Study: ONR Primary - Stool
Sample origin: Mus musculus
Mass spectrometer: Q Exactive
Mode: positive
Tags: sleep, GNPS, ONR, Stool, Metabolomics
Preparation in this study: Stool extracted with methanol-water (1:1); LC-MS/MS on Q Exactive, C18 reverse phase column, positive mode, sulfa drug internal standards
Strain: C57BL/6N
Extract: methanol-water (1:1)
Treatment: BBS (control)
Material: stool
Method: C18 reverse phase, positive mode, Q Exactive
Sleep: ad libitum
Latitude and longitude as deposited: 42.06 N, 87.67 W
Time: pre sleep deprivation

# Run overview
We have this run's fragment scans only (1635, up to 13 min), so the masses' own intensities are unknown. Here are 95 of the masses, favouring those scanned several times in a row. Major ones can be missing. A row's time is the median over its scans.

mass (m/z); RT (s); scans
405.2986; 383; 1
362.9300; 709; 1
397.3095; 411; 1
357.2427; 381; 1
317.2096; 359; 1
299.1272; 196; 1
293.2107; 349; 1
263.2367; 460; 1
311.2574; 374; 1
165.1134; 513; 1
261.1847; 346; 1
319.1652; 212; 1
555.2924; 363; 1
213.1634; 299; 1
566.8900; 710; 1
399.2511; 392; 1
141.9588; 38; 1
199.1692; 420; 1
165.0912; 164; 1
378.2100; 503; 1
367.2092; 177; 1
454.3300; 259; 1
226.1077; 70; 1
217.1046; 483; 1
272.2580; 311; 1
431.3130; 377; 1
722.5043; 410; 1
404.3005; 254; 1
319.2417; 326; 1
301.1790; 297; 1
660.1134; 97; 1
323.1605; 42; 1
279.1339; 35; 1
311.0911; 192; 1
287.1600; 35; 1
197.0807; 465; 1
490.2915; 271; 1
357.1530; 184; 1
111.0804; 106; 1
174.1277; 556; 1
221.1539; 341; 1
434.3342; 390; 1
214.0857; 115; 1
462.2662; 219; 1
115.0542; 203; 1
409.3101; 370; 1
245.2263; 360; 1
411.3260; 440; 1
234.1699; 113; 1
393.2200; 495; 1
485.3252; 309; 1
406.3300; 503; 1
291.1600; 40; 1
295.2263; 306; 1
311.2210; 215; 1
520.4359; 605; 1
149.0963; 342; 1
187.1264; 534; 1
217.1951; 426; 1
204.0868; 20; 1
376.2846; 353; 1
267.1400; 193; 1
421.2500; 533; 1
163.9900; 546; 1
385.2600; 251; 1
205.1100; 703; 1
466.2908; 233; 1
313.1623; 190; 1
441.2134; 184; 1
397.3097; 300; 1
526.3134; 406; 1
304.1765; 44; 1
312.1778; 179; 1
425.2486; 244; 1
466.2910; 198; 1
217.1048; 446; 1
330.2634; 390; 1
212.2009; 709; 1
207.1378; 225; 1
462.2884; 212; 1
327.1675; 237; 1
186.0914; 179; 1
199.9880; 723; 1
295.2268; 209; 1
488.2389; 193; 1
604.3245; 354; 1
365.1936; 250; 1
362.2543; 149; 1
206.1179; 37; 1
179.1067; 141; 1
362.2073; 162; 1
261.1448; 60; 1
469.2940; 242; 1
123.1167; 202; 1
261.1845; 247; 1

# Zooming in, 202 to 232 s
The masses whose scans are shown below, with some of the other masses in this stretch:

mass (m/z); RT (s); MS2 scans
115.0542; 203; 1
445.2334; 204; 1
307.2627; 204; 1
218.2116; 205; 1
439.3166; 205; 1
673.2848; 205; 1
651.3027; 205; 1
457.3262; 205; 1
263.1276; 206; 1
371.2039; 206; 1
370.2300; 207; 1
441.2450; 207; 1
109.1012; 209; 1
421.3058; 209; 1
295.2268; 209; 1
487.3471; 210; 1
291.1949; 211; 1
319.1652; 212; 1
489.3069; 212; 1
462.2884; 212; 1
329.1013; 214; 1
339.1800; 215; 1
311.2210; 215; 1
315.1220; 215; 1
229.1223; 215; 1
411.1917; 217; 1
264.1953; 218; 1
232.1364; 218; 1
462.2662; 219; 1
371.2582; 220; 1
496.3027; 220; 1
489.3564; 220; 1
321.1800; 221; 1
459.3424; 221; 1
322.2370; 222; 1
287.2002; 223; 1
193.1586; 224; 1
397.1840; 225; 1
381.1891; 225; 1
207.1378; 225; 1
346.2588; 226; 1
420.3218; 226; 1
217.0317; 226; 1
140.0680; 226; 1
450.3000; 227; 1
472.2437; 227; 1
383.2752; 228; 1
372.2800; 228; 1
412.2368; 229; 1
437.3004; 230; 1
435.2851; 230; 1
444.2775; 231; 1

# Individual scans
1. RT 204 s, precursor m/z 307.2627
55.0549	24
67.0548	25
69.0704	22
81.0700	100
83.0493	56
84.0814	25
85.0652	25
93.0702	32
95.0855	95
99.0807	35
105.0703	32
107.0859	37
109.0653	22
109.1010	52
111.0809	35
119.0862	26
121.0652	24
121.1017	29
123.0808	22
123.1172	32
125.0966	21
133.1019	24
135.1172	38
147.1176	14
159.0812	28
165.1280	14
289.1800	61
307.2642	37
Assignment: Fragments with one fitting formula: 165.1280 C11H17O+, 147.1176 C11H15+, 135.1172 C10H15+, 133.1019 C10H13+, 125.0966 C8H13O+, 123.1172 C9H15+, 123.0808 C8H11O+, 121.1017 C9H13+, 121.0652 C8H9O+, 119.0862 C9H11+, 111.0809 C7H11O+, 109.1010 C8H13+, 109.0653 C7H9O+, 107.0859 C8H11+, 105.0703 C8H9+, 99.0807 C6H11O+, 95.0855 C7H11+, 93.0702 C7H9+, 85.0652 C5H9O+, 84.0814 C5H10N+, 83.0493 C5H7O+, 81.0700 C6H9+, 69.0704 C5H9+, 67.0548 C5H7+, 55.0549 C4H7+.

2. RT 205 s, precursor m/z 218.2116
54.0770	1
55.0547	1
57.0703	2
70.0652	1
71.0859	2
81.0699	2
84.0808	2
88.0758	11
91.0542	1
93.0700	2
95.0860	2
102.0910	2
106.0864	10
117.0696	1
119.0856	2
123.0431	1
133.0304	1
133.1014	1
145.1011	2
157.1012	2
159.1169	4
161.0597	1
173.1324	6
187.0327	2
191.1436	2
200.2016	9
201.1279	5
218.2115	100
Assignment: C12H28NO2+; most likely C12H27NO2 as [M+H]+. No structure assigned.
Assigned peaks:
55.0547: C4H7+
57.0703: C4H9+
70.0652: C4H8N+
71.0859: C5H11+
81.0699: C6H9+
84.0808: C5H10N+
88.0758: C4H10NO+
93.0700: C7H9+
95.0860: C7H11+
102.0910: C5H12NO+
106.0864: C4H12NO2+
200.2016: C12H26NO+ (H2O lost)
218.2115: precursor
Structure candidates, most likely first:
0.39 2-[2-hydroxyethyl(octyl)amino]ethanol, CCCCCCCCN(CCO)CCO as [M+H]+
0.12 Dodecanoic acid, CCCCCCCCCCCC(=O)O as [M+NH4]+
0.49 other

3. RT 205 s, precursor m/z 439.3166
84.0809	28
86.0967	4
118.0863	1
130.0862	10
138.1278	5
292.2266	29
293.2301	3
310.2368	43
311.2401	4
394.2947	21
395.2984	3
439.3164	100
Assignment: Ion formula probably C24H43N2O5+. This scan alone may not settle the call.
Assigned peaks:
84.0809: C5H10N+
86.0967: C5H12N+
130.0862: C6H12NO2+
138.1278: C9H16N+
292.2266: C18H30NO2+
310.2368: C18H32NO3+
394.2947: C23H40NO4+ (CH3NO lost)
439.3164: precursor

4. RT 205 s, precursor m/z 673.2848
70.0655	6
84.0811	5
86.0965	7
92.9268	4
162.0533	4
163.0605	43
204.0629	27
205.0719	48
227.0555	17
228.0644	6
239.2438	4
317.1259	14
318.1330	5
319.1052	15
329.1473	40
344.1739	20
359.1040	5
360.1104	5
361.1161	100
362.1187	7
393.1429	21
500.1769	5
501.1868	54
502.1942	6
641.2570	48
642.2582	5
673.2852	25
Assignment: C34H42N4NaO9+; most likely C34H42N4O9 as [M+Na]+. No structure assigned. This scan alone may not settle the call.
Assigned peaks:
70.0655: C4H8N+
84.0811: C5H10N+
86.0965: C5H12N+
162.0533: C7H9NNaO2+
204.0629: C9H11NNaO3+
205.0719: C9H9N4O2+
318.1330: C17H20NO5+
329.1473: C16H22N2NaO4+
344.1739: C20H23N3NaO+
360.1104: C22H15N3NaO+
502.1942: C26H29N3NaO6+
641.2570: C33H38N4NaO8+ (CH4O lost)
673.2852: precursor

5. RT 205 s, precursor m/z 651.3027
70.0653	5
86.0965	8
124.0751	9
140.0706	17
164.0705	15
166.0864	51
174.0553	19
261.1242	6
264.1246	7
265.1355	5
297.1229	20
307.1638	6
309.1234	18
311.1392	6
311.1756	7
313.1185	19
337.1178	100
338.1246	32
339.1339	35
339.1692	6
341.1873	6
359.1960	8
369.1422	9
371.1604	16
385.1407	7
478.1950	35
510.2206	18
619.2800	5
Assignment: Appears at about the same time as scan 4, and together they fit one molecule, C34H42N4O9, as [M+Na]+ there and [M+H]+ here. That would make the ion C34H43N4O9+.
Assigned peaks:
70.0653: C4H8N+
86.0965: C5H12N+
124.0751: C7H10NO+
140.0706: C7H10NO2+
164.0705: C9H10NO2+
166.0864: C9H12NO2+
174.0553: C10H8NO2+
261.1242: C14H17N2O3+
297.1229: C17H17N2O3+
307.1638: C16H23N2O4+
309.1234: C18H17N2O3+
311.1392: C18H19N2O3+
311.1756: C19H23N2O2+
313.1185: C17H17N2O4+
337.1178: C19H17N2O4+
338.1246: C16H20NO7+
339.1339: C19H19N2O4+
339.1692: C20H23N2O3+
341.1873: C20H25N2O3+
359.1960: C20H27N2O4+
371.1604: C20H23N2O5+
385.1407: C20H21N2O6+

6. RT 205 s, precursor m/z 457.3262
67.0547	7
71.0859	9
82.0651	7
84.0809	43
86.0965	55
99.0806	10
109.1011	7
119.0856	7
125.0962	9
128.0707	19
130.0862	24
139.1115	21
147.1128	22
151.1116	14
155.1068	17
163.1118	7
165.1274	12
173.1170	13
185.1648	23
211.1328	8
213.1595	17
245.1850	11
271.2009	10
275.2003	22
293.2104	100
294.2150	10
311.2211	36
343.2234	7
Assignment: Ion formula probably C24H45N2O6+. This scan alone may not settle the call.
Assigned peaks:
67.0547: C5H7+
71.0859: C5H11+
82.0651: C5H8N+
84.0809: C5H10N+
86.0965: C5H12N+
99.0806: C6H11O+
109.1011: C8H13+
119.0856: C9H11+
125.0962: C8H13O+
128.0707: C6H10NO2+
130.0862: C6H12NO2+
139.1115: C9H15O+
147.1128: C6H15N2O2+
151.1116: C10H15O+
155.1068: C9H15O2+
163.1118: C11H15O+
165.1274: C11H17O+
173.1170: C9H17O3+
185.1648: C10H21N2O+
211.1328: C12H19O3+
213.1595: C11H21N2O2+
245.1850: C12H25N2O3+
271.2009: C14H27N2O3+
293.2104: C18H29O3+
311.2211: C18H31O4+
343.2234: C17H31N2O5+

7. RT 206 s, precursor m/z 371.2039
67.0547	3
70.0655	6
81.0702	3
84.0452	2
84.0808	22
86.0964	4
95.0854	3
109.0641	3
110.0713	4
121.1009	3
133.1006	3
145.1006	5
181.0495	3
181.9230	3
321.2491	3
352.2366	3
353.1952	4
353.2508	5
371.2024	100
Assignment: Fragments with one fitting formula: 145.1006 C11H13+, 133.1006 C10H13+, 121.1009 C9H13+, 110.0713 C5H8N3+, 95.0854 C7H11+, 86.0964 C5H12N+, 84.0808 C5H10N+, 84.0452 C4H6NO+, 81.0702 C6H9+, 70.0655 C4H8N+, 67.0547 C5H7+. Ranked ion formulas (unconfirmed): C15H27N6O5+, score 0.25.

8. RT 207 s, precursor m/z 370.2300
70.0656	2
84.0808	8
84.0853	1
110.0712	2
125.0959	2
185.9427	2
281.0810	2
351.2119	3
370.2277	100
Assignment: Fragments with one fitting formula: 110.0712 C5H8N3+, 84.0808 C5H10N+, 70.0656 C4H8N+.

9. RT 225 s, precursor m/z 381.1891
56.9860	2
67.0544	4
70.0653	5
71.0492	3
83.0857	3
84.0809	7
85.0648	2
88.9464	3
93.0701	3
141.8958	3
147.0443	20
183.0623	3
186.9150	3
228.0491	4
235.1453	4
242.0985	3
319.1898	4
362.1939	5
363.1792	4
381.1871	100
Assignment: Losses from the precursor: H2O to 363.1792. Fragments with one fitting formula: 93.0701 C7H9+, 85.0648 C5H9O+, 84.0809 C5H10N+, 83.0857 C6H11+, 71.0492 C4H7O+, 70.0653 C4H8N+, 67.0544 C5H7+.

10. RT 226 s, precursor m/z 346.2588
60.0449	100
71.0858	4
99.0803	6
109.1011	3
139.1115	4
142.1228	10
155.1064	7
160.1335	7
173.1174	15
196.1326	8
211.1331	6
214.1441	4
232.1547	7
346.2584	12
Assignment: C18H36NO5+; most likely C18H35NO5 as [M+H]+. No structure assigned. This scan alone may not settle the call.
Assigned peaks:
60.0449: C2H6NO+
99.0803: C6H11O+
139.1115: C9H15O+
142.1228: C8H16NO+
155.1064: C9H15O2+
160.1335: C8H18NO2+
173.1174: C9H17O3+
232.1547: C11H22NO4+
346.2584: precursor

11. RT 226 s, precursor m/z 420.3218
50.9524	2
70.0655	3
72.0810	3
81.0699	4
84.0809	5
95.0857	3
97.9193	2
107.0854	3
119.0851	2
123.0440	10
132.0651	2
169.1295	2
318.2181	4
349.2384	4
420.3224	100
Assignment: Ion formula probably C24H42N3O3+. This scan alone may not settle the call.
Assigned peaks:
70.0655: C4H8N+
72.0810: C4H10N+
81.0699: C6H9+
84.0809: C5H10N+
95.0857: C7H11+
107.0854: C8H11+
119.0851: C9H11+
123.0440: C7H7O2+
132.0651: C5H10NO3+
318.2181: C18H28N3O2+
420.3224: precursor

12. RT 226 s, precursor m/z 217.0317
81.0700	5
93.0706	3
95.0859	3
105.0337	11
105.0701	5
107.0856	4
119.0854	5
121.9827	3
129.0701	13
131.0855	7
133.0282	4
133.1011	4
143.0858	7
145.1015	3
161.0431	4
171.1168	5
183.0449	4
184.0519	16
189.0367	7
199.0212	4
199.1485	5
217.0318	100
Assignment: C12H9O2S+; most likely C12H8O2S as [M+H]+. No structure assigned.
Assigned peaks:
105.0337: C7H5O+
129.0701: C10H9+ (C2O2S lost)
133.0282: C8H5O2+ (C4H4S lost)
183.0449: C12H7O2+ (H2S lost)
184.0519: C12H8O2+•
189.0367: C11H9OS+ (CO lost)
199.0212: C12H7OS+ (H2O lost)
217.0318: precursor

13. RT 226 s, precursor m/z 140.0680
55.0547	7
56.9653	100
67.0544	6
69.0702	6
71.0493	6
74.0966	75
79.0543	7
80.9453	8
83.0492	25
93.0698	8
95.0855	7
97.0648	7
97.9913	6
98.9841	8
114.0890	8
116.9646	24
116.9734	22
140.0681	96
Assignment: Ion formula probably C5H11NNaO2+. The call may need more than this one scan. Much of the strong signal is not assigned to this ion.

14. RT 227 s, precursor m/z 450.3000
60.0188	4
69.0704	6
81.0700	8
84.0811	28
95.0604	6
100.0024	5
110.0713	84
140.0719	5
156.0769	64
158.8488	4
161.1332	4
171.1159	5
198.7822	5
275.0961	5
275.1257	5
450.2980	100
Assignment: Ion formula probably C29H40NO3+. This ion alone may not settle the call.

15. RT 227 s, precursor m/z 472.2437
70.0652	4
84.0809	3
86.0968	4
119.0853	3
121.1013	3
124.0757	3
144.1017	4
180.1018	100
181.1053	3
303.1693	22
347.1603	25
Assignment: Ion formula probably C25H34N3O6+. This ion alone may not settle the call.
Assigned peaks:
70.0652: C4H8N+
86.0968: C5H12N+
144.1017: C7H14NO2+
180.1018: C10H14NO2+
303.1693: C17H23N2O3+
347.1603: C18H23N2O5+

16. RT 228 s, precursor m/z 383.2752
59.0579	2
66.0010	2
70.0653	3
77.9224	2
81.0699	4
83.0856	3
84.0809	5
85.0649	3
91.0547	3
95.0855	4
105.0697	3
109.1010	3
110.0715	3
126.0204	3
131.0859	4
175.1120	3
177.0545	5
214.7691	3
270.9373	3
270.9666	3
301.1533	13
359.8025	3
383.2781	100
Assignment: Fragments with one fitting formula: 131.0859 C10H11+, 109.1010 C8H13+, 105.0697 C8H9+, 95.0855 C7H11+, 91.0547 C7H7+, 85.0649 C5H9O+, 84.0809 C5H10N+, 83.0856 C6H11+, 81.0699 C6H9+, 70.0653 C4H8N+.

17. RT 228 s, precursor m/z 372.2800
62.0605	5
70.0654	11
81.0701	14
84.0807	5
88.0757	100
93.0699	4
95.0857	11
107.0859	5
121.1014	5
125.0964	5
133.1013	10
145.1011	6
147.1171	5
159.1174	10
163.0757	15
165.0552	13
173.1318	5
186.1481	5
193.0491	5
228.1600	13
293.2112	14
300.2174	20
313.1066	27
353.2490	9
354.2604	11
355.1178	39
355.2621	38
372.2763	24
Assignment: Fragments with one fitting formula: 159.1174 C12H15+, 145.1011 C11H13+, 133.1013 C10H13+, 95.0857 C7H11+, 88.0757 C4H10NO+, 81.0701 C6H9+, 70.0654 C4H8N+.

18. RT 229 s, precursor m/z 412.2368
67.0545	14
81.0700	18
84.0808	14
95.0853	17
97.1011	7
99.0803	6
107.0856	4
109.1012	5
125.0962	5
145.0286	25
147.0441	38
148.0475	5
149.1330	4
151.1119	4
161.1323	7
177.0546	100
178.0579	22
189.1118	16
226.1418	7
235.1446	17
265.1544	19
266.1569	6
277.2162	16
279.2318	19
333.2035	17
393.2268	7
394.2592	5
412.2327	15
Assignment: Fragments with one fitting formula: 161.1323 C12H17+, 109.1012 C8H13+, 97.1011 C7H13+, 95.0853 C7H11+, 84.0808 C5H10N+, 81.0700 C6H9+, 67.0545 C5H7+.

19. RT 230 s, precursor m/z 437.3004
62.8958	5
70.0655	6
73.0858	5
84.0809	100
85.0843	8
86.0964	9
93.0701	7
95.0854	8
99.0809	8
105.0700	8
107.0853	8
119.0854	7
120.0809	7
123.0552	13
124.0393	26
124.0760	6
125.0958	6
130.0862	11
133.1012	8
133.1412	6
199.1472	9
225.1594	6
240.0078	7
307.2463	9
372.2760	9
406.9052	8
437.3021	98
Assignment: Ion formula probably C24H41N2O5+. This scan alone may not settle the call.
Assigned peaks:
70.0655: C4H8N+
84.0809: C5H10N+
86.0964: C5H12N+
93.0701: C7H9+
95.0854: C7H11+
99.0809: C6H11O+
105.0700: C8H9+
107.0853: C8H11+
119.0854: C9H11+
120.0809: C8H10N+
123.0552: C6H7N2O+
124.0393: C6H6NO2+
124.0760: C7H10NO+
125.0958: C8H13O+
130.0862: C6H12NO2+
133.1012: C10H13+
199.1472: C15H19+
225.1594: C12H21N2O2+
372.2760: C20H38NO5+ (C4H3N lost)
437.3021: precursor

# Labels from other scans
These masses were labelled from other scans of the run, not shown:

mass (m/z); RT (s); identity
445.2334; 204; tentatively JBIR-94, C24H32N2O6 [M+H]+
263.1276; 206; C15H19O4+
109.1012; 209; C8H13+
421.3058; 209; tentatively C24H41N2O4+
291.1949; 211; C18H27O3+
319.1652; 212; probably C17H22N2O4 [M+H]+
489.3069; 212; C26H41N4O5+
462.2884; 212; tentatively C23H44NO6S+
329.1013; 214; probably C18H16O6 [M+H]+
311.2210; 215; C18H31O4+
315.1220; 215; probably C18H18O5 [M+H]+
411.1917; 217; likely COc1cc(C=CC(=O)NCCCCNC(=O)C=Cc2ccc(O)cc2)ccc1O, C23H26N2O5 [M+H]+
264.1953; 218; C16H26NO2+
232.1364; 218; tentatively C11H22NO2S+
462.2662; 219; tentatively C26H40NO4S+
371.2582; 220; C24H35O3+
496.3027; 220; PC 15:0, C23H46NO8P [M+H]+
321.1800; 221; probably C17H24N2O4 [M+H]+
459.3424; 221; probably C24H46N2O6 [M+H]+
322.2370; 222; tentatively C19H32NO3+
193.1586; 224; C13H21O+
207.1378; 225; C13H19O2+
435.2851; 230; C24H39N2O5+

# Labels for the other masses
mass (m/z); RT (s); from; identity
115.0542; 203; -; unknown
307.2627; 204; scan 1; unknown
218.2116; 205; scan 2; probably C12H27NO2 [M+H]+
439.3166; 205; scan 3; tentatively C24H43N2O5+
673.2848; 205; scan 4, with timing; probably [M+Na]+ of the molecule that gives 651.3027 (C34H42N4O9)
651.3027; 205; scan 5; probably C34H42N4O9 [M+H]+
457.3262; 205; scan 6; tentatively C24H45N2O6+
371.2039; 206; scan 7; unknown
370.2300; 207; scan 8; unknown
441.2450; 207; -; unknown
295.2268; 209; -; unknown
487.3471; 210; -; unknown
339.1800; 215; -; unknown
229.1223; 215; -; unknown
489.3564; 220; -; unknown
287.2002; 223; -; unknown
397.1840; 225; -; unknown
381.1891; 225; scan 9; unknown
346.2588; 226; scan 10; probably C18H35NO5 [M+H]+
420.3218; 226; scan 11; tentatively C24H42N3O3+
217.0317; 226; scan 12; probably C12H8O2S [M+H]+
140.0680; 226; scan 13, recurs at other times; tentatively C5H11NNaO2+ (the spectrum may be mixed) (perhaps background, or a peak's tail)
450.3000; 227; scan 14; tentatively C29H40NO3+
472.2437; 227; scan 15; tentatively C25H34N3O6+
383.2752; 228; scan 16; unknown
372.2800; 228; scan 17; unknown
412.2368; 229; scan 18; unknown
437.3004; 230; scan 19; tentatively C24H41N2O5+
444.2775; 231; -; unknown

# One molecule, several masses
- At 205 s, 2 masses probably come from one molecule, C34H42N4O9: 651.3027 [M+H]+ and 673.2848 [M+Na]+.